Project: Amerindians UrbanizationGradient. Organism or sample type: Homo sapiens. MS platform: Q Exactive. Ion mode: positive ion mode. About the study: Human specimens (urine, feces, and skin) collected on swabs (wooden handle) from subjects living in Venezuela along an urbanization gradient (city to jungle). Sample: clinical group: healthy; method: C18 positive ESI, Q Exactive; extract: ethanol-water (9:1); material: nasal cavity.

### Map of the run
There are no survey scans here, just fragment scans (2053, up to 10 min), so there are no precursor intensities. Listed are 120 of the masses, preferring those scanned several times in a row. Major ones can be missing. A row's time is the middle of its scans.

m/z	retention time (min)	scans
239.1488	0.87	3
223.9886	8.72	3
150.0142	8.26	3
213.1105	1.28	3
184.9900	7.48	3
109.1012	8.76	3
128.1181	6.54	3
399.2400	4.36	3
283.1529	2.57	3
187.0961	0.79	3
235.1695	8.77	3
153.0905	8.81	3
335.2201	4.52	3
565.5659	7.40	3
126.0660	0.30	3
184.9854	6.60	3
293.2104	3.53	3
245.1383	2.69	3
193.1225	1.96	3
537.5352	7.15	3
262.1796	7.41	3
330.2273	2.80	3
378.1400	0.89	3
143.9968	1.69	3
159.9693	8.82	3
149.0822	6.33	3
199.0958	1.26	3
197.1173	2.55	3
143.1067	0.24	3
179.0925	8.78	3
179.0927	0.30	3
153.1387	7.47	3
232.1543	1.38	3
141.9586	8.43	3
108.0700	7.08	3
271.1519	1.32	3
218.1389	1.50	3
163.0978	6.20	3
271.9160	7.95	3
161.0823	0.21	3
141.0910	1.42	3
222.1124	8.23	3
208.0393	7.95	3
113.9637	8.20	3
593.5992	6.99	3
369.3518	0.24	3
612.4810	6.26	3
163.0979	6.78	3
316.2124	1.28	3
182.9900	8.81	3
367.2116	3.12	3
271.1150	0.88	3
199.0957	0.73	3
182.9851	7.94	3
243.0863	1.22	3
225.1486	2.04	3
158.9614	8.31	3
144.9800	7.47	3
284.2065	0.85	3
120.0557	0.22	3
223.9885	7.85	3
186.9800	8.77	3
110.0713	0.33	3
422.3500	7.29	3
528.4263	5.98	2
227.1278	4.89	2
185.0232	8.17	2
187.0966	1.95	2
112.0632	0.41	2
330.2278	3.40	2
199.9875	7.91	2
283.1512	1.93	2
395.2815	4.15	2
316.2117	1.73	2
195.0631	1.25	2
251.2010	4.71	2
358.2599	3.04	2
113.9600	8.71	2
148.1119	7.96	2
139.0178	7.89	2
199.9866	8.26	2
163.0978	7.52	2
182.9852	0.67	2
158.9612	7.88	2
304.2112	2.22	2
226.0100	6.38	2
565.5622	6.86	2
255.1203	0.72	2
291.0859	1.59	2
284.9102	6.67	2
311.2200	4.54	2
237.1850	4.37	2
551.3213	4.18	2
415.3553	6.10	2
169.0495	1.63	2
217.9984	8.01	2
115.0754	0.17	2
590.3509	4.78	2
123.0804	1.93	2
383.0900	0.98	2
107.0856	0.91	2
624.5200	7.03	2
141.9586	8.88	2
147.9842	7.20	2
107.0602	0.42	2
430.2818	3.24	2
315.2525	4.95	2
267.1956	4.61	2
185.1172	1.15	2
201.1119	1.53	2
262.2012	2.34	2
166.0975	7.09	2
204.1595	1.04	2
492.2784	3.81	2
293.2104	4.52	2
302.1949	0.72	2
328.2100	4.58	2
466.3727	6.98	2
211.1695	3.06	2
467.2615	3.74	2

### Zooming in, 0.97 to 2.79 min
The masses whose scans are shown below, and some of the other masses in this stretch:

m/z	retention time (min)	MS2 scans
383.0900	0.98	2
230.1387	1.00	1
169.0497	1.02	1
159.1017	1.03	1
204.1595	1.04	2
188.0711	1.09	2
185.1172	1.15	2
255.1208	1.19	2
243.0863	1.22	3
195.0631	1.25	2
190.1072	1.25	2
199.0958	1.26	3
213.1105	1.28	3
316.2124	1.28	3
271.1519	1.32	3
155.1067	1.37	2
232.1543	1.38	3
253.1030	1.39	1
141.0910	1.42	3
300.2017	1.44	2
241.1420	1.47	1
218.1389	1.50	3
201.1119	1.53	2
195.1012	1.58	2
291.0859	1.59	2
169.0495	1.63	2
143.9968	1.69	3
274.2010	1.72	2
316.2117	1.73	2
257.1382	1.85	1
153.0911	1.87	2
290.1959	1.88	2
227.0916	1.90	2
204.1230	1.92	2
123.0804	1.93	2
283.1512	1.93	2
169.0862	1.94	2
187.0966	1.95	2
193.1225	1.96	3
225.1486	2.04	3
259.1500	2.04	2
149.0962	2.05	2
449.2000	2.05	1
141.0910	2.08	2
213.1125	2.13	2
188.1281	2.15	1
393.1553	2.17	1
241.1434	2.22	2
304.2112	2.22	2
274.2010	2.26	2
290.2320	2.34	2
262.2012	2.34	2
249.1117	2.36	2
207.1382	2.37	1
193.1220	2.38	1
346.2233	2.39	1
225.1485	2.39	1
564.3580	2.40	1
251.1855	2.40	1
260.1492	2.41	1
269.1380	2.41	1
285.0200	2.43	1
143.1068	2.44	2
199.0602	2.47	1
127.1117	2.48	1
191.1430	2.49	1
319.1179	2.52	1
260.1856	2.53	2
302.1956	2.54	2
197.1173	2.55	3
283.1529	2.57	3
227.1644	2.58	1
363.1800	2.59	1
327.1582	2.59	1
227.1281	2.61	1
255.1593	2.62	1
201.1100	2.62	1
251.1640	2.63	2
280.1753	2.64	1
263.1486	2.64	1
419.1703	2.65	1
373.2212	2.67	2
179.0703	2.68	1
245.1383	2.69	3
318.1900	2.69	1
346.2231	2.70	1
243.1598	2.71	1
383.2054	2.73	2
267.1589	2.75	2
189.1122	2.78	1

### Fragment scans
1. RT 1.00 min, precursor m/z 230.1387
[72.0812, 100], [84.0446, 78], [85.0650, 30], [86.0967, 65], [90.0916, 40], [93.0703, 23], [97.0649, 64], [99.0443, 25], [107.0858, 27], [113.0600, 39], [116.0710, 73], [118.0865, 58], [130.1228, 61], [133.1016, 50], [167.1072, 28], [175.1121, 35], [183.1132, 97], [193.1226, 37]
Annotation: The ion is C11H20NO4+. Estimated probability 0.96. Class: Carboxylic acids and derivatives.
Annotated peaks:
  m/z 72.0812 C4H10N+
  m/z 84.0446 C4H6NO+
  m/z 85.0650 C5H9O+
  m/z 86.0967 C5H12N+
  m/z 90.0916 C4H12NO+
  m/z 93.0703 C7H9+
  m/z 97.0649 C6H9O+
  m/z 99.0443 C5H7O2+
  m/z 107.0858 C8H11+
  m/z 113.0600 C6H9O2+
  m/z 116.0710 C5H10NO2+
  m/z 118.0865 C5H12NO2+
  m/z 130.1228 C7H16NO+
  m/z 167.1072 C10H15O2+ (loss of CH5NO2)

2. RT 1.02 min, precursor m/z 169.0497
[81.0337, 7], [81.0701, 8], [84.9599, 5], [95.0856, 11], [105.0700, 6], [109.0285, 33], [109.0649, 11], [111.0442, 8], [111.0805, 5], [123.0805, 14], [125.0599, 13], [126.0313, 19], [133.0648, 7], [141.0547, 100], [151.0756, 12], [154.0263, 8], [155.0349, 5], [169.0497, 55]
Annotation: Ion C8H9O4+, likely [M+H]+ of C8H8O4; structure open. Estimated probability 0.97.
Annotated peaks:
  m/z 81.0337 C5H5O+ (loss of C3H4O3)
  m/z 81.0701 C6H9+ (loss of C2O4)
  m/z 109.0285 C6H5O2+ (loss of C2H4O2)
  m/z 111.0442 C6H7O2+ (loss of C2H2O2)
  m/z 125.0599 C7H9O2+ (loss of CO2)
  m/z 126.0313 C6H6O3+•
  m/z 141.0547 C7H9O3+ (loss of CO)
  m/z 155.0349 C7H7O4+ (loss of CH2)
  m/z 169.0497 C8H9O4+ (precursor)
Possible structures for C8H8O4 [M+H]+ (probability):
  2,6-Dimethoxyquinone, COC1=CC(=O)C=C(OC)C1=O, p=0.18
  2,5-Dimethoxy-1,4-benzoquinone, COC1=CC(=O)C(OC)=CC1=O, p=0.14
  4,5-dimethoxycyclohexa-3,5-diene-1,2-dione, COC1=CC(=O)C(=O)C=C1OC, p=0.05
  3,5-dimethoxycyclohexa-3,5-diene-1,2-dione, COC1=CC(=O)C(=O)C(OC)=C1, p=0.04
  none of these, p=0.59

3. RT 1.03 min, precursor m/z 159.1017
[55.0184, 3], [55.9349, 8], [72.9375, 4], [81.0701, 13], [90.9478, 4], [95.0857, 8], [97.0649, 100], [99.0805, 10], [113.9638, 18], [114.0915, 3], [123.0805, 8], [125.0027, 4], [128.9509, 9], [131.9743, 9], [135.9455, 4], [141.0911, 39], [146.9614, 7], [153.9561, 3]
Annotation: Ion C8H15O3+, likely [M+H]+ of C8H14O3; structure open. Estimated probability 0.97.
Annotated peaks:
  m/z 81.0701 C6H9+ (loss of C2H6O3)
  m/z 95.0857 C7H11+ (loss of CH2O2 + H2O)
  m/z 97.0649 C6H9O+ (loss of C2H6O2)
  m/z 99.0805 C6H11O+ (loss of C2H4O2)
  m/z 141.0911 C8H13O2+ (loss of H2O)

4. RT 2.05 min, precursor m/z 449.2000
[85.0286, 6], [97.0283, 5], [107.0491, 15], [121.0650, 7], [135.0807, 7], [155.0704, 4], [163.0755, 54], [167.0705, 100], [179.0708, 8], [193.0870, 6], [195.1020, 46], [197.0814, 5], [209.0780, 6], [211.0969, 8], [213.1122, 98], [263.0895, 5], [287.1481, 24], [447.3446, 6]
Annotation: Ion C20H33O11+, likely [M+H]+ of C20H32O11; structure open. Estimated probability 0.99.
Annotated peaks:
  m/z 85.0286 C4H5O2+
  m/z 97.0283 C5H5O2+
  m/z 107.0491 C7H7O+
  m/z 121.0650 C8H9O+
  m/z 155.0704 C8H11O3+
  m/z 163.0755 C10H11O2+
  m/z 167.0705 C9H11O3+
  m/z 179.0708 C10H11O3+
  m/z 193.0870 C11H13O3+
  m/z 195.1020 C11H15O3+
  m/z 197.0814 C10H13O4+
  m/z 211.0969 C11H15O4+
  m/z 213.1122 C11H17O4+
  m/z 287.1481 C14H23O6+
Possible structures for C20H32O11 [M+H]+ (probability):
  COc1cc(CCCO)cc(OC)c1OC(CO)COC1OC(CO)C(O)C(O)C1O (in silico), p=0.08
  COc1cc(OC(CO)COC2OC(CO)C(O)C(O)C2O)c(OC)cc1CCCO, p=0.04
  none of these, p=0.88

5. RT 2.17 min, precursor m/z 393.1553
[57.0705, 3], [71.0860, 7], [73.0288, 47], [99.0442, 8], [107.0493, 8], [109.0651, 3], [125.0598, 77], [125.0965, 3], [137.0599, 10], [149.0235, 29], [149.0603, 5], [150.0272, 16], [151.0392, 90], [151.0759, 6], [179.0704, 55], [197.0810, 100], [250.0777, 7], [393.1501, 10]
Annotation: The ion is C20H25O8+. Estimated probability 1.00. Class: Organooxygen compounds.
Annotated peaks:
  m/z 71.0860 C5H11+
  m/z 73.0288 C3H5O2+
  m/z 99.0442 C5H7O2+
  m/z 107.0493 C7H7O+
  m/z 125.0598 C7H9O2+
  m/z 137.0599 C8H9O2+
  m/z 149.0235 C8H5O3+
  m/z 149.0603 C9H9O2+
  m/z 151.0392 C8H7O3+
  m/z 151.0759 C9H11O2+
  m/z 179.0704 C10H11O3+
  m/z 197.0810 C10H13O4+
  m/z 393.1501 C20H25O8+ (precursor)

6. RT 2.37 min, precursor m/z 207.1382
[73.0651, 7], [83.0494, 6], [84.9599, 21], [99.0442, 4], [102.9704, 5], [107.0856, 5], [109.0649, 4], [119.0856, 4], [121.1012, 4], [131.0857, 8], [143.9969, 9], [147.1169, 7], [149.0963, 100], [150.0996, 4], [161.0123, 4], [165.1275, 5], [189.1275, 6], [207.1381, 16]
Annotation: The ion is C13H19O2+. May be an in-source fragment. Estimated probability 1.00.
Annotated peaks:
  m/z 73.0651 C4H9O+
  m/z 83.0494 C5H7O+
  m/z 99.0442 C5H7O2+
  m/z 107.0856 C8H11+
  m/z 109.0649 C7H9O+ (loss of C6H10O)
  m/z 119.0856 C9H11+ (loss of C4H8O2)
  m/z 131.0857 C10H11+ (loss of C3H8O2)
  m/z 147.1169 C11H15+ (loss of C2H4O2)
  m/z 149.0963 C10H13O+ (loss of C3H6O)
  m/z 165.1275 C11H17O+ (loss of C2H2O)
  m/z 189.1275 C13H17O+ (loss of H2O)
  m/z 207.1381 C13H19O2+ (precursor)

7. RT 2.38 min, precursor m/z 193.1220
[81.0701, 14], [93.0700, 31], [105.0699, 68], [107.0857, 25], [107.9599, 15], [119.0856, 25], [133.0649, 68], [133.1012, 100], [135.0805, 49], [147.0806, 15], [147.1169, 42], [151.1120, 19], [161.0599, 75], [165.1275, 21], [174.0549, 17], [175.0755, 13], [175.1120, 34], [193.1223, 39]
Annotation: The ion is C12H17O2+. Estimated probability 1.00.
Annotated peaks:
  m/z 81.0701 C6H9+
  m/z 93.0700 C7H9+
  m/z 105.0699 C8H9+ (loss of C4H8O2)
  m/z 107.0857 C8H11+ (loss of C4H6O2)
  m/z 119.0856 C9H11+ (loss of C3H6O2)
  m/z 133.0649 C9H9O+ (loss of C3H8O)
  m/z 147.0806 C10H11O+ (loss of C2H6O)
  m/z 147.1169 C11H15+ (loss of CH2O2)
  m/z 151.1120 C10H15O+ (loss of C2H2O)
  m/z 165.1275 C11H17O+ (loss of CO)
  m/z 175.1120 C12H15O+ (loss of H2O)
  m/z 193.1223 C12H17O2+ (precursor)
Possible structures for C12H18O3 [M+H-H2O]+ (probability):
  Jasmonic acid, CCC=CCC1C(=O)CCC1CC(=O)O, p=0.11
  none of these, p=0.89

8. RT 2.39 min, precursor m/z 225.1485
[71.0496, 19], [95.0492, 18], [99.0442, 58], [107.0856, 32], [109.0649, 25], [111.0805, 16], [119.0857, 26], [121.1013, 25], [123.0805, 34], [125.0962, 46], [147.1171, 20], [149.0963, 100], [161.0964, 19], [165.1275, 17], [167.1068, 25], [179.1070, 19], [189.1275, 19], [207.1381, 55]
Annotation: The ion is C13H21O3+. Estimated probability 1.00.
Annotated peaks:
  m/z 71.0496 C4H7O+
  m/z 95.0492 C6H7O+
  m/z 99.0442 C5H7O2+
  m/z 107.0856 C8H11+
  m/z 109.0649 C7H9O+
  m/z 111.0805 C7H11O+
  m/z 119.0857 C9H11+
  m/z 147.1171 C11H15+ (loss of C2H6O3)
  m/z 149.0963 C10H13O+ (loss of C3H8O2)
  m/z 161.0964 C11H13O+
  m/z 165.1275 C11H17O+ (loss of C2H4O2)
  m/z 167.1068 C10H15O2+ (loss of C3H6O)
  m/z 179.1070 C11H15O2+ (loss of C2H6O)
  m/z 189.1275 C13H17O+ (loss of 2 H2O)
  m/z 207.1381 C13H19O2+ (loss of H2O)

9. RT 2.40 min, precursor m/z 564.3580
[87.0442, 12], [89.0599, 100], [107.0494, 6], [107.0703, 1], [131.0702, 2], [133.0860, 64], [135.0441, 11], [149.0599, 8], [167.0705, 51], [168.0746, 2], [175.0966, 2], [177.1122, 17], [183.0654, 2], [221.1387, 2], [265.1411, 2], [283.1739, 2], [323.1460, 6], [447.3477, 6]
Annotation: Tentatively dodecaethylene glycol, OCCOCCOCCOCCOCCOCCOCCOCCOCCOCCOCCOCCO (C24H50O13, [M+NH4]+). Estimated probability 0.62. Class: Organooxygen compounds.
Annotated peaks:
  m/z 87.0442 C4H7O2+
  m/z 89.0599 C4H9O2+
  m/z 107.0494 C7H7O+
  m/z 135.0441 C8H7O2+
  m/z 149.0599 C9H9O2+
  m/z 167.0705 C9H11O3+
  m/z 177.1122 C8H17O4+
Possible structures for C24H50O13 [M+NH4]+ (probability):
  dodecaethylene glycol, OCCOCCOCCOCCOCCOCCOCCOCCOCCOCCOCCOCCO, p=0.62
  none of these, p=0.38

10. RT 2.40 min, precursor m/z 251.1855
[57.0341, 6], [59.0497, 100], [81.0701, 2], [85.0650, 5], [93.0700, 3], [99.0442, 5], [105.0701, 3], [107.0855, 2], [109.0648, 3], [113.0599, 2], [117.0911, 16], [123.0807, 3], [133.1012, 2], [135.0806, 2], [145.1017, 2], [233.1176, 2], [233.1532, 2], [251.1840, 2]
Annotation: Ion C12H27O5+, likely [M+H]+ of C12H26O5; structure open. Estimated probability 0.98. Class: Organooxygen compounds.
Annotated peaks:
  m/z 57.0341 C3H5O+
  m/z 59.0497 C3H7O+
  m/z 85.0650 C5H9O+
  m/z 99.0442 C5H7O2+
  m/z 117.0911 C6H13O2+
  m/z 251.1840 C12H27O5+ (precursor)
Possible structures for C12H26O5 [M+H]+ (probability):
  Tetrapropylene glycol, CC(O)COC(C)COC(C)COC(C)CO, p=0.48
  CC(O)COCC(C)OC(C)COCC(C)O, p=0.05
  1-[2-[2-(2-hydroxypropoxy)propoxy]propoxy]propan-2-ol, CC(O)COCC(C)OCC(C)OCC(C)O, p=0.04
  CC(O)COC(C)COCC(C)OCC(C)O, p=0.04
  none of these, p=0.39

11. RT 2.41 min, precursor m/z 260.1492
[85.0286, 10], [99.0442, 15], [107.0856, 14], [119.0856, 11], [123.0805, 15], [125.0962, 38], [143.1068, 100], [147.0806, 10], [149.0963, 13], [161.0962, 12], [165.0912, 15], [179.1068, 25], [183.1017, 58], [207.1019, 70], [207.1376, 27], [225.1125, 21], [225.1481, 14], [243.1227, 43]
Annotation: The ion is C12H22NO5+. Estimated probability 1.00.
Annotated peaks:
  m/z 85.0286 C4H5O2+
  m/z 99.0442 C5H7O2+
  m/z 107.0856 C8H11+
  m/z 119.0856 C9H11+
  m/z 143.1068 C8H15O2+
  m/z 147.0806 C10H11O+
  m/z 149.0963 C10H13O+
  m/z 161.0962 C11H13O+
  m/z 165.0912 C10H13O2+
  m/z 179.1068 C11H15O2+
  m/z 183.1017 C10H15O3+ (loss of C2H7NO2)
  m/z 207.1019 C12H15O3+ (loss of 2 H2O + NH3)
  m/z 225.1125 C12H17O4+ (loss of H2O + NH3)
  m/z 243.1227 C12H19O5+ (loss of NH3)

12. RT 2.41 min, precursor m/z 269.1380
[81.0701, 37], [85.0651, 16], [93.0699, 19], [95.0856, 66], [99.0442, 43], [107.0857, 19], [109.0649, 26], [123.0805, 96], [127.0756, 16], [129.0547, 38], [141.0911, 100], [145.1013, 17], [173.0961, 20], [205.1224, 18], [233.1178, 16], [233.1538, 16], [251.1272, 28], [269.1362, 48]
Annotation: The ion is best explained as C14H21O5+.
Annotated peaks:
  m/z 81.0701 C6H9+
  m/z 85.0651 C5H9O+
  m/z 93.0699 C7H9+
  m/z 95.0856 C7H11+
  m/z 99.0442 C5H7O2+
  m/z 107.0857 C8H11+
  m/z 109.0649 C7H9O+
  m/z 127.0756 C7H11O2+
  m/z 129.0547 C6H9O3+
  m/z 141.0911 C8H13O2+
  m/z 145.1013 C11H13+
  m/z 173.0961 C12H13O+
  m/z 205.1224 C13H17O2+ (loss of CH2O2 + H2O)
  m/z 233.1178 C14H17O3+ (loss of 2 H2O)
  m/z 251.1272 C14H19O4+ (loss of H2O)
  m/z 269.1362 C14H21O5+ (precursor)

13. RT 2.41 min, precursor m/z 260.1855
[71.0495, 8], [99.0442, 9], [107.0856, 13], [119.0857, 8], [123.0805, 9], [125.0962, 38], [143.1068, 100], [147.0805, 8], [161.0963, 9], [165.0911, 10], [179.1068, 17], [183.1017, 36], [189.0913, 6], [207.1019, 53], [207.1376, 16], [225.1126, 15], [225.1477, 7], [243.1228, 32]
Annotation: Ion C13H26NO4+, likely [M+NH4]+ of C13H22O4; structure open. Estimated probability 0.92.
Annotated peaks:
  m/z 71.0495 C4H7O+
  m/z 99.0442 C5H7O2+
  m/z 107.0856 C8H11+
  m/z 119.0857 C9H11+
  m/z 143.1068 C8H15O2+
  m/z 147.0805 C10H11O+
  m/z 161.0963 C11H13O+
  m/z 165.0911 C10H13O2+
  m/z 179.1068 C11H15O2+
  m/z 183.1017 C10H15O3+
  m/z 207.1376 C13H19O2+ (loss of 2 H2O + NH3)
  m/z 225.1477 C13H21O3+ (loss of H2O + NH3)

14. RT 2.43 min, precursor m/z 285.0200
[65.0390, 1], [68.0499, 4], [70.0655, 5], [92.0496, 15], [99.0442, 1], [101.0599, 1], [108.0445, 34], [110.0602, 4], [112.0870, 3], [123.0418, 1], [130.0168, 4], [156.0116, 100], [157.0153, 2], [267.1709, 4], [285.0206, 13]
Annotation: C10H9ClN4O2S, seen as [M+H]+. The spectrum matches Sulfachloropyridazine, Nc1ccc(S(=O)(=O)Nc2ccc(Cl)nn2)cc1 (MSI level 2). Alternative with the same formula: Sulfaclozine (Nc1ccc(S(=O)(=O)Nc2cncc(Cl)n2)cc1). (Benzenoids > Benzene and substituted derivatives).
Annotated peaks:
  m/z 65.0390 C5H5+
  m/z 68.0499 C4H6N+
  m/z 92.0496 C6H6N+
  m/z 108.0445 C6H6NO+
  m/z 110.0602 C6H8NO+
  m/z 130.0168 C4H5ClN3+
  m/z 156.0116 C6H6NO2S+
  m/z 285.0206 C10H10ClN4O2S+ (precursor)

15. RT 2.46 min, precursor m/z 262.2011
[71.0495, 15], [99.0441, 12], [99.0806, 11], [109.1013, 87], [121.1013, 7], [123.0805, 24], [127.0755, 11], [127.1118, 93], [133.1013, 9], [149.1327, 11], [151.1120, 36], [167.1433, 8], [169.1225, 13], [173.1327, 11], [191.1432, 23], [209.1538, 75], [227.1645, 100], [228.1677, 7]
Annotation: Ion C13H28NO4+, likely [M+NH4]+ of C13H24O4; structure open. Estimated probability 0.99.
Annotated peaks:
  m/z 71.0495 C4H7O+
  m/z 99.0441 C5H7O2+
  m/z 99.0806 C6H11O+
  m/z 109.1013 C8H13+
  m/z 127.0755 C7H11O2+
  m/z 127.1118 C8H15O+
  m/z 149.1327 C11H17+
  m/z 151.1120 C10H15O+
  m/z 167.1433 C11H19O+
  m/z 169.1225 C10H17O2+
  m/z 173.1327 C13H17+
  m/z 191.1432 C13H19O+
  m/z 209.1538 C13H21O2+ (loss of 2 H2O + NH3)
  m/z 227.1645 C13H23O3+ (loss of H2O + NH3)
Possible structures for C13H24O4 [M+NH4]+ (probability):
  CC(=O)CCC(O)C1(C)CCC(C(C)(C)O)O1, p=0.11
  none of these, p=0.89

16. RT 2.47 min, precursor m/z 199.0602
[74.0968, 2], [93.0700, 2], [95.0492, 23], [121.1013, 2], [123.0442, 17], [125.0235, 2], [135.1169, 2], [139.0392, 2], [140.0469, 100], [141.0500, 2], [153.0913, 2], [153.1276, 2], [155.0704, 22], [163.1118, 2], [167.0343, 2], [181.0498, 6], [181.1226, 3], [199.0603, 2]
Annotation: Syringic acid, C9H10O5, [M+H]+, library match (level 2). SMILES COc1cc(C(=O)O)cc(OC)c1O. Belongs to Benzenoids / Benzene and substituted derivatives.
Annotated peaks:
  m/z 95.0492 C6H7O+
  m/z 123.0442 C7H7O2+ (loss of C2H4O3)
  m/z 125.0235 C6H5O3+ (loss of C3H6O2)
  m/z 140.0469 C7H8O3+•
  m/z 155.0704 C8H11O3+ (loss of CO2)
  m/z 167.0343 C8H7O4+ (loss of CH4O)
  m/z 181.0498 C9H9O4+ (loss of H2O)
  m/z 199.0603 C9H11O5+ (precursor)

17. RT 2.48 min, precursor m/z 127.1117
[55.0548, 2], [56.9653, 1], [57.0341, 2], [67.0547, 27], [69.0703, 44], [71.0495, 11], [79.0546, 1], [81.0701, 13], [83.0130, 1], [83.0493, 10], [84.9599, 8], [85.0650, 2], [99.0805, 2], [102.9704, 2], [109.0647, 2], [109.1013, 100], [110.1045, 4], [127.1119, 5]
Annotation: The ion is C8H15O+. Estimated probability 1.00.
Annotated peaks:
  m/z 67.0547 C5H7+ (loss of C3H8O)
  m/z 69.0703 C5H9+ (loss of C3H6O)
  m/z 71.0495 C4H7O+ (loss of C4H8)
  m/z 81.0701 C6H9+ (loss of C2H6O)
  m/z 83.0493 C5H7O+ (loss of C3H8)
  m/z 109.1013 C8H13+ (loss of H2O)
  m/z 127.1119 C8H15O+ (precursor)

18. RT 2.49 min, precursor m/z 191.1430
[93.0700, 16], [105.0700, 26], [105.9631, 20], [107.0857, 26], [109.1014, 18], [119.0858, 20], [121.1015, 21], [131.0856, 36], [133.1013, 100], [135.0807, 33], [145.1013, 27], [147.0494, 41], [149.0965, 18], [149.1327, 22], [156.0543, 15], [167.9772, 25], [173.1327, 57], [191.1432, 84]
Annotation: The ion is C13H19O+. Estimated probability 1.00.
Annotated peaks:
  m/z 93.0700 C7H9+ (loss of C6H10O)
  m/z 105.0700 C8H9+ (loss of C5H10O)
  m/z 107.0857 C8H11+ (loss of C5H8O)
  m/z 109.1014 C8H13+ (loss of C5H6O)
  m/z 119.0858 C9H11+ (loss of C4H8O)
  m/z 131.0856 C10H11+ (loss of C3H8O)
  m/z 145.1013 C11H13+ (loss of C2H6O)
  m/z 149.0965 C10H13O+ (loss of C3H6)
  m/z 149.1327 C11H17+ (loss of C2H2O)
  m/z 173.1327 C13H17+ (loss of H2O)
  m/z 191.1432 C13H19O+ (precursor)

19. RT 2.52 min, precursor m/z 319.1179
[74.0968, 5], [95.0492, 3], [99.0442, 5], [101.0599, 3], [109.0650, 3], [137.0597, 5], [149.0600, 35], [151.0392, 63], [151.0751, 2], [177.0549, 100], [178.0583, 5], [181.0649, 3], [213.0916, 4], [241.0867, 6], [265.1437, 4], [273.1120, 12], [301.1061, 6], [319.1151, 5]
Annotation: Ion C17H19O6+, likely [M+H]+ of C17H18O6; structure open. Estimated probability 0.98.
Annotated peaks:
  m/z 99.0442 C5H7O2+
  m/z 137.0597 C8H9O2+
  m/z 149.0600 C9H9O2+
  m/z 151.0392 C8H7O3+
  m/z 177.0549 C10H9O3+
  m/z 213.0916 C14H13O2+
  m/z 241.0867 C15H13O3+ (loss of C2H6O3)
  m/z 273.1120 C16H17O4+ (loss of CH2O2)
  m/z 301.1061 C17H17O5+ (loss of H2O)
  m/z 319.1151 C17H19O6+ (precursor)
Possible structures for C17H18O6 [M+H]+ (probability):
  COc1cc(C(=O)C(CO)c2ccc(O)c(OC)c2)ccc1O, p=0.41
  Erone, COc1cc(C(=O)C(CO)Oc2ccccc2OC)ccc1O, p=0.18
  COc1ccc(C(=O)C(O)Cc2ccc(O)c(OC)c2)c(O)c1, p=0.07
  COc1ccc(O)c(C(=O)C(CO)c2ccc(OC)c(O)c2)c1, p=0.04
  none of these, p=0.30

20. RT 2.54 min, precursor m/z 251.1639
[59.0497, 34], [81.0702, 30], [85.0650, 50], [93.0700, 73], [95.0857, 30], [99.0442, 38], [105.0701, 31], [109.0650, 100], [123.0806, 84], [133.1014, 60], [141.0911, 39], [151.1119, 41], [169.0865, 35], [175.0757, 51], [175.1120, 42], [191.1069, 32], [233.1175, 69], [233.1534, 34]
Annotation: The ion is C15H23O3+. Estimated probability 1.00.
Annotated peaks:
  m/z 59.0497 C3H7O+
  m/z 81.0702 C6H9+
  m/z 85.0650 C5H9O+
  m/z 93.0700 C7H9+
  m/z 95.0857 C7H11+
  m/z 99.0442 C5H7O2+
  m/z 105.0701 C8H9+
  m/z 109.0650 C7H9O+
  m/z 141.0911 C8H13O2+
  m/z 151.1119 C10H15O+
  m/z 169.0865 C9H13O3+ (loss of C6H10)
  m/z 175.1120 C12H15O+ (loss of C3H8O2)
  m/z 191.1069 C12H15O2+ (loss of C3H8O)
  m/z 233.1534 C15H21O2+ (loss of H2O)

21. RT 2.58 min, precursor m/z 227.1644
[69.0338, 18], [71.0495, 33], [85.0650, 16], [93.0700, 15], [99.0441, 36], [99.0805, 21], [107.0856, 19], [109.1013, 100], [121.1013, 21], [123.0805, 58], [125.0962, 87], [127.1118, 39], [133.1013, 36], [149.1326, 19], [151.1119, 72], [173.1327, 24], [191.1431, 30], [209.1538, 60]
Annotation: Ion C13H23O3+, likely [M+H]+ of C13H22O3; structure open. Estimated probability 0.88.
Annotated peaks:
  m/z 69.0338 C4H5O+
  m/z 71.0495 C4H7O+
  m/z 85.0650 C5H9O+
  m/z 93.0700 C7H9+
  m/z 99.0441 C5H7O2+
  m/z 99.0805 C6H11O+
  m/z 107.0856 C8H11+
  m/z 109.1013 C8H13+
  m/z 127.1118 C8H15O+
  m/z 149.1326 C11H17+ (loss of C2H6O3)
  m/z 151.1119 C10H15O+ (loss of C3H8O2)
  m/z 173.1327 C13H17+ (loss of 3 H2O)
  m/z 191.1431 C13H19O+ (loss of 2 H2O)
  m/z 209.1538 C13H21O2+ (loss of H2O)
Possible structures for C13H22O3 [M+H]+ (probability):
  6,6-dimethyl-2,5,10-undecanetrione, CC(=O)CCCC(C)(C)C(=O)CCC(C)=O, p=0.19
  none of these, p=0.81

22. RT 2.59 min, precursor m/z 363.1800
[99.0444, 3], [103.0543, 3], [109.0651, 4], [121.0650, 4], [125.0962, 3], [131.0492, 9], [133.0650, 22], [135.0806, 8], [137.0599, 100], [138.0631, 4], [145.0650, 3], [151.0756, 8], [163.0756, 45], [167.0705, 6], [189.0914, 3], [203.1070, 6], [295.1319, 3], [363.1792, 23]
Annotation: The ion is C20H27O6+. Estimated probability 1.00.
Annotated peaks:
  m/z 109.0651 C7H9O+
  m/z 121.0650 C8H9O+
  m/z 131.0492 C9H7O+
  m/z 133.0650 C9H9O+
  m/z 137.0599 C8H9O2+
  m/z 151.0756 C9H11O2+
  m/z 163.0756 C10H11O2+
  m/z 167.0705 C9H11O3+
  m/z 203.1070 C13H15O2+
  m/z 363.1792 C20H27O6+ (precursor)

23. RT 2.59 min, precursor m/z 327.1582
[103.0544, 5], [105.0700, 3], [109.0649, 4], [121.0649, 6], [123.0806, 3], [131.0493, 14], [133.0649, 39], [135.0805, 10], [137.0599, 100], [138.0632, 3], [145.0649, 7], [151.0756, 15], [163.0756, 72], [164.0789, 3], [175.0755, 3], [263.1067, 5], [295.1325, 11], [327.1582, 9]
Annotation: The ion is C20H23O4+. Estimated probability 1.00.
Annotated peaks:
  m/z 103.0544 C8H7+
  m/z 121.0649 C8H9O+
  m/z 131.0493 C9H7O+
  m/z 133.0649 C9H9O+
  m/z 137.0599 C8H9O2+
  m/z 145.0649 C10H9O+
  m/z 151.0756 C9H11O2+
  m/z 163.0756 C10H11O2+
  m/z 263.1067 C18H15O2+
  m/z 295.1325 C19H19O3+ (loss of CH4O)
  m/z 327.1582 C20H23O4+ (precursor)

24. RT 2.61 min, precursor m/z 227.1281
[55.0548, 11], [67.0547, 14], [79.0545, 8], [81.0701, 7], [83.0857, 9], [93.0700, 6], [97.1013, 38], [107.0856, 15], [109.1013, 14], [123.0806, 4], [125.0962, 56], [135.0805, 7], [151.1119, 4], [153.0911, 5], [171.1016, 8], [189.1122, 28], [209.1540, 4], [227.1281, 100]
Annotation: The ion is C12H19O4+. Estimated probability 1.00.
Annotated peaks:
  m/z 55.0548 C4H7+
  m/z 67.0547 C5H7+
  m/z 79.0545 C6H7+
  m/z 81.0701 C6H9+
  m/z 83.0857 C6H11+
  m/z 93.0700 C7H9+
  m/z 97.1013 C7H13+
  m/z 107.0856 C8H11+
  m/z 109.1013 C8H13+
  m/z 151.1119 C10H15O+ (loss of C2H4O3)
  m/z 153.0911 C9H13O2+ (loss of C3H6O2)
  m/z 171.1016 C9H15O3+ (loss of C3H4O)
  m/z 189.1122 C9H17O4+ (loss of C3H2)
  m/z 227.1281 C12H19O4+ (precursor)

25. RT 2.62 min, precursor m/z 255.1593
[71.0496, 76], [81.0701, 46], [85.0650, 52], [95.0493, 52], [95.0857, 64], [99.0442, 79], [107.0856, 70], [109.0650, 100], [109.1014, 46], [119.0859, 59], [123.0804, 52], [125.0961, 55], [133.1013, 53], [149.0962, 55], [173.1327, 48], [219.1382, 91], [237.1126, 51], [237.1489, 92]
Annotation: The ion is C14H23O4+. Estimated probability 0.96.
Annotated peaks:
  m/z 71.0496 C4H7O+
  m/z 81.0701 C6H9+
  m/z 85.0650 C5H9O+
  m/z 95.0493 C6H7O+
  m/z 95.0857 C7H11+
  m/z 99.0442 C5H7O2+
  m/z 107.0856 C8H11+
  m/z 109.0650 C7H9O+
  m/z 109.1014 C8H13+
  m/z 119.0859 C9H11+
  m/z 149.0962 C10H13O+
  m/z 173.1327 C13H17+
  m/z 219.1382 C14H19O2+ (loss of 2 H2O)
  m/z 237.1489 C14H21O3+ (loss of H2O)

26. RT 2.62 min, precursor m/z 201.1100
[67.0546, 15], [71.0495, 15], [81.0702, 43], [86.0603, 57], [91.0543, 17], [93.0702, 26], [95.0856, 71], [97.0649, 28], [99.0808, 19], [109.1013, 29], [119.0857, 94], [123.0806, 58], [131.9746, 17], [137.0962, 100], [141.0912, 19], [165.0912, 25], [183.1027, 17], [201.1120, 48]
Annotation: The ion is C10H17O4+. Estimated probability 0.92.
Annotated peaks:
  m/z 67.0546 C5H7+
  m/z 71.0495 C4H7O+
  m/z 81.0702 C6H9+
  m/z 91.0543 C7H7+
  m/z 93.0702 C7H9+
  m/z 95.0856 C7H11+
  m/z 97.0649 C6H9O+
  m/z 99.0808 C6H11O+
  m/z 109.1013 C8H13+ (loss of C2H4O4)
  m/z 119.0857 C9H11+
  m/z 137.0962 C9H13O+ (loss of CH2O2 + H2O)
  m/z 141.0912 C8H13O2+ (loss of C2H4O2)
  m/z 165.0912 C10H13O2+ (loss of 2 H2O)
  m/z 183.1027 C10H15O3+ (loss of H2O)
  m/z 201.1120 C10H17O4+ (precursor)

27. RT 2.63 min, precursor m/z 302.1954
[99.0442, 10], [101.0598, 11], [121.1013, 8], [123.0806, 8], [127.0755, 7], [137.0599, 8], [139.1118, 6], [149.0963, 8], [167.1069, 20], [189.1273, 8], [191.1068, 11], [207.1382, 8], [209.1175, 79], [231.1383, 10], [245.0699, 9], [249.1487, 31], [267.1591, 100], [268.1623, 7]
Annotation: Ion C15H28NO5+, likely [M+NH4]+ of C15H24O5; structure open. Estimated probability 0.99.
Annotated peaks:
  m/z 99.0442 C5H7O2+
  m/z 101.0598 C5H9O2+
  m/z 127.0755 C7H11O2+
  m/z 137.0599 C8H9O2+
  m/z 139.1118 C9H15O+
  m/z 149.0963 C10H13O+
  m/z 167.1069 C10H15O2+
  m/z 189.1273 C13H17O+
  m/z 191.1068 C12H15O2+
  m/z 207.1382 C13H19O2+
  m/z 209.1175 C12H17O3+
  m/z 231.1383 C15H19O2+
  m/z 249.1487 C15H21O3+ (loss of 2 H2O + NH3)
  m/z 267.1591 C15H23O4+ (loss of H2O + NH3)

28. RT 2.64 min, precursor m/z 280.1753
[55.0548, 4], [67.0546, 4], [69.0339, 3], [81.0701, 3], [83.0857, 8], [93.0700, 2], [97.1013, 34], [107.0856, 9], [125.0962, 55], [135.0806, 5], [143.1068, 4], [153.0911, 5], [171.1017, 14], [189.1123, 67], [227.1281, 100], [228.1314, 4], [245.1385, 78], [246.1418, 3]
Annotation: Ion C12H26NO6+, likely [M+NH4]+ of C12H22O6; structure open. Estimated probability 1.00.
Annotated peaks:
  m/z 55.0548 C4H7+
  m/z 67.0546 C5H7+
  m/z 83.0857 C6H11+
  m/z 97.1013 C7H13+
  m/z 107.0856 C8H11+
  m/z 143.1068 C8H15O2+
  m/z 153.0911 C9H13O2+
  m/z 171.1017 C9H15O3+
  m/z 189.1123 C9H17O4+ (loss of C3H9NO2)
  m/z 227.1281 C12H19O4+ (loss of 2 H2O + NH3)
  m/z 245.1385 C12H21O5+ (loss of H2O + NH3)

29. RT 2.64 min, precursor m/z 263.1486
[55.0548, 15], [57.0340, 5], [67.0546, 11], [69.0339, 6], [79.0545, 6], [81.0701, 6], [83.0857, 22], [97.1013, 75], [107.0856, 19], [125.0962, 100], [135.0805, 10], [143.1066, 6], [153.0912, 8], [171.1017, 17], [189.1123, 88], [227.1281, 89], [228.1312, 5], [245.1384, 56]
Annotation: Elutes with scan 28, and together they fit one molecule, C12H22O6, as [M+NH4]+ there and [M+H]+ here. Likely the lipid MG 9:1;O2 (C12H22O6, [M+H]+). Estimated probability 0.78.
Annotated peaks:
  m/z 55.0548 C4H7+
  m/z 57.0340 C3H5O+
  m/z 67.0546 C5H7+
  m/z 69.0339 C4H5O+
  m/z 79.0545 C6H7+
  m/z 81.0701 C6H9+
  m/z 83.0857 C6H11+
  m/z 97.1013 C7H13+
  m/z 107.0856 C8H11+
  m/z 143.1066 C8H15O2+
  m/z 153.0912 C9H13O2+
  m/z 171.1017 C9H15O3+ (loss of C3H8O3)
  m/z 189.1123 C9H17O4+ (loss of C3H6O2)
  m/z 227.1281 C12H19O4+ (loss of 2 H2O)
  m/z 245.1384 C12H21O5+ (loss of H2O)

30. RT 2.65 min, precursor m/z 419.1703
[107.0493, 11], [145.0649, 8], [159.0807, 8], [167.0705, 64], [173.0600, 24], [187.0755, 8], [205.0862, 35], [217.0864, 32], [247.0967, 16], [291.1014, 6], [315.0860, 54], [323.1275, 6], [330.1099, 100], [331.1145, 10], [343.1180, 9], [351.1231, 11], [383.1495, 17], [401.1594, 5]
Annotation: Formula C22H26O8, ion [M+H]+. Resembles syringaresinol (COc1cc(C2OCC3C(c4cc(OC)c(O)c(OC)c4)OCC23)cc(OC)c1O) but not peak for peak; possibly an isomer. Compound class: Furanoid lignans.
Annotated peaks:
  m/z 107.0493 C7H7O+
  m/z 145.0649 C10H9O+
  m/z 167.0705 C9H11O3+
  m/z 173.0600 C11H9O2+
  m/z 187.0755 C12H11O2+
  m/z 205.0862 C12H13O3+
  m/z 217.0864 C13H13O3+
  m/z 247.0967 C14H15O4+
  m/z 291.1014 C19H15O3+
  m/z 315.0860 C17H15O6+
  m/z 330.1099 C18H18O6+•
  m/z 343.1180 C19H19O6+ (loss of C3H8O2)
  m/z 351.1231 C21H19O5+

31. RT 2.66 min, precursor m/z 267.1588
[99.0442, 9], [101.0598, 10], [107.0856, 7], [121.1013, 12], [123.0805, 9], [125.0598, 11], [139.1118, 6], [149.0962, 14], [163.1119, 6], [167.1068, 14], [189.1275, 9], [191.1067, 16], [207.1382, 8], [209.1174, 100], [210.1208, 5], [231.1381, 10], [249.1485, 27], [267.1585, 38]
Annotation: The ion is C15H23O4+. Estimated probability 1.00.
Annotated peaks:
  m/z 99.0442 C5H7O2+
  m/z 101.0598 C5H9O2+
  m/z 107.0856 C8H11+
  m/z 125.0598 C7H9O2+
  m/z 139.1118 C9H15O+
  m/z 149.0962 C10H13O+
  m/z 163.1119 C11H15O+
  m/z 167.1068 C10H15O2+
  m/z 189.1275 C13H17O+ (loss of C2H6O3)
  m/z 191.1067 C12H15O2+ (loss of C3H8O2)
  m/z 207.1382 C13H19O2+ (loss of C2H4O2)
  m/z 209.1174 C12H17O3+ (loss of C3H6O)
  m/z 231.1381 C15H19O2+ (loss of 2 H2O)
  m/z 249.1485 C15H21O3+ (loss of H2O)
  m/z 267.1585 C15H23O4+ (precursor)

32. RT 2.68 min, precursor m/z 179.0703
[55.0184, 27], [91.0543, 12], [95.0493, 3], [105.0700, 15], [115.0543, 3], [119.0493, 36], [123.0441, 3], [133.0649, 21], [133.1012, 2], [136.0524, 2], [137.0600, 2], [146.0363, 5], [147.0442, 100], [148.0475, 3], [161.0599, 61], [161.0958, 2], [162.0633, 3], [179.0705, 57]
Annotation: [M+H]+, C10H10O3, c1(C=CC=O)ccc(O)c(OC)c1, Coniferyl aldehyde [level 2]. Class: Phenols.
Annotated peaks:
  m/z 55.0184 C3H3O+
  m/z 91.0543 C7H7+ benzyl/tropylium
  m/z 95.0493 C6H7O+ (loss of C4H4O2)
  m/z 105.0700 C8H9+ (loss of C2H2O3)
  m/z 115.0543 C9H7+ (loss of CH2O2 + H2O)
  m/z 119.0493 C8H7O+ (loss of C2H4O2)
  m/z 123.0441 C7H7O2+ from *c1ccc(O)c(OC)c1
  m/z 133.0649 C9H9O+ (loss of CH2O2)
  m/z 137.0600 C8H9O2+ (loss of C2H2O)
  m/z 147.0442 C9H7O2+ coumaroyl acylium
  m/z 161.0599 C10H9O2+ (loss of H2O)
  m/z 179.0705 C10H11O3+ (precursor)

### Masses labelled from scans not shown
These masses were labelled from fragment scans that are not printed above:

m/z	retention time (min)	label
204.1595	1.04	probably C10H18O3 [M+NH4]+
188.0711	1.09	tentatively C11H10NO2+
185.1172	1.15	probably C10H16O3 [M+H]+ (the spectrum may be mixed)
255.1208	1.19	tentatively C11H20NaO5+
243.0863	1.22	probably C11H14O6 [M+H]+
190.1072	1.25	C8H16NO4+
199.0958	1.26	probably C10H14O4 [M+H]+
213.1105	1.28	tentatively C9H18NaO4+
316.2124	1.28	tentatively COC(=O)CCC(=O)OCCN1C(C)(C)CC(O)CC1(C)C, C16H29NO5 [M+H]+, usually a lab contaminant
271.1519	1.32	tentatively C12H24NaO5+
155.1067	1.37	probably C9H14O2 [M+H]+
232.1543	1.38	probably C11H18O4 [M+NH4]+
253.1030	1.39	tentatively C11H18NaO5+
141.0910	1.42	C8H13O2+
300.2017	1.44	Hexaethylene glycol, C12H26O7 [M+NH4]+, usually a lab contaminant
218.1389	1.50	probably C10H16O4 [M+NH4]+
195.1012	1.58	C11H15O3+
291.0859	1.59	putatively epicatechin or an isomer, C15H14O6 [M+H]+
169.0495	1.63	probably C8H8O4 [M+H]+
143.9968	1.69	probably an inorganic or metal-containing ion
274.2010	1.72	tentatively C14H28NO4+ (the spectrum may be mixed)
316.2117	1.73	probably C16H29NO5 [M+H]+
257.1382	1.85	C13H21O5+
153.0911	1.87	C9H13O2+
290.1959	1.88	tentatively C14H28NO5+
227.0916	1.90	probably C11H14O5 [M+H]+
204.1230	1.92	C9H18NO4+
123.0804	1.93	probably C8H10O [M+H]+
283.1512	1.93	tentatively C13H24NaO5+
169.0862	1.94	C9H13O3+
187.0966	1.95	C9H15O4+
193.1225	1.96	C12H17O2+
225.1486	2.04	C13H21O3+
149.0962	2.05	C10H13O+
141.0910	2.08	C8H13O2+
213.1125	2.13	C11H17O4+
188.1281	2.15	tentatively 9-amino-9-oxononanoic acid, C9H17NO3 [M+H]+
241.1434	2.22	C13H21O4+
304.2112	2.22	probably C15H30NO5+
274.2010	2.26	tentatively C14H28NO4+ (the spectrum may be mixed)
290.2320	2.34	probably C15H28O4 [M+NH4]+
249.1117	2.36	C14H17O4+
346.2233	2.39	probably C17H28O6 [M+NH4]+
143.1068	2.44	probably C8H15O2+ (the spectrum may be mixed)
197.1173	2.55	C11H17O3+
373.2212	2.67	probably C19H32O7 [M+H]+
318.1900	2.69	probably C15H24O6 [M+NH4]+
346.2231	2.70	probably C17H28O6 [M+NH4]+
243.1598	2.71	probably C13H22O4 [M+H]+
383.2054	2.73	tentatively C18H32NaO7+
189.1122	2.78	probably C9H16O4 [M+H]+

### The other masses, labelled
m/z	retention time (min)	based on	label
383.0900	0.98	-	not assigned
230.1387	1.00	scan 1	C11H20NO4+
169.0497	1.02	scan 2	probably C8H8O4 [M+H]+
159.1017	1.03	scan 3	probably C8H14O3 [M+H]+
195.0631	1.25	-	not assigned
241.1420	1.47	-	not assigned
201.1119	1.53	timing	probably [M+H]+ of the molecule that gives 218.1389 (C10H16O4)
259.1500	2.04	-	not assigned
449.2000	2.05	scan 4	probably C20H32O11 [M+H]+
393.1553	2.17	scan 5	C20H25O8+
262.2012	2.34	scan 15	probably C13H24O4 [M+NH4]+
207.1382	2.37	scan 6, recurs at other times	C13H19O2+ (perhaps background, or a peak's tail)
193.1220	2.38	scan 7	C12H17O2+
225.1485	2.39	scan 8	C13H21O3+
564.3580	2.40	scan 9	tentatively dodecaethylene glycol, C24H50O13 [M+NH4]+, usually a lab contaminant
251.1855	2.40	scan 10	probably C12H26O5 [M+H]+
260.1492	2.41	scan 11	C12H22NO5+
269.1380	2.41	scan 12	C14H21O5+
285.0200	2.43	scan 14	putatively Sulfachloropyridazine or an isomer, C10H9ClN4O2S [M+H]+, often an added standard
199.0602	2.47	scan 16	putatively Syringic acid, C9H10O5 [M+H]+
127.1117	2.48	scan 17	C8H15O+
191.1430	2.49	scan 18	C13H19O+
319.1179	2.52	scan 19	probably C17H18O6 [M+H]+
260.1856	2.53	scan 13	probably C13H22O4 [M+NH4]+
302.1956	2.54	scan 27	probably C15H24O5 [M+NH4]+
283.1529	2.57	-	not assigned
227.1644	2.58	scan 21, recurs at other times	probably C13H22O3 [M+H]+ (perhaps background, or a peak's tail)
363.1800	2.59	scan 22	C20H27O6+
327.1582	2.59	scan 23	C20H23O4+
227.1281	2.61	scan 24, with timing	probably [M+H-2H2O]+ of the molecule that gives 263.1486 (likely MG 9:1;O2)
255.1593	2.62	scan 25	C14H23O4+
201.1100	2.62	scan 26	C10H17O4+
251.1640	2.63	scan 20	C15H23O3+
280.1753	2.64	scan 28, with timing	probably [M+NH4]+ of the molecule that gives 263.1486 (likely MG 9:1;O2)
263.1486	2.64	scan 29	likely MG 9:1;O2, C12H22O6 [M+H]+
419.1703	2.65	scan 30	tentatively syringaresinol or an isomer, C22H26O8 [M+H]+
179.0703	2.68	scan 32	putatively Coniferyl aldehyde, C10H10O3 [M+H]+
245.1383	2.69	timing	probably [M+H-H2O]+ of the molecule that gives 263.1486 (likely MG 9:1;O2)
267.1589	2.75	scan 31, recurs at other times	C15H23O4+ (perhaps background, or a peak's tail)

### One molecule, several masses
- At 1.50 min, 2 masses probably come from one molecule, C10H16O4: 218.1389 [M+NH4]+ and 201.1119 [M+H]+.
- At 2.64 min, 4 masses probably come from one molecule, likely MG 9:1;O2 (C12H22O6): 263.1486 [M+H]+, 280.1753 [M+NH4]+, 245.1383 [M+H-H2O]+ and 227.1281 [M+H-2H2O]+.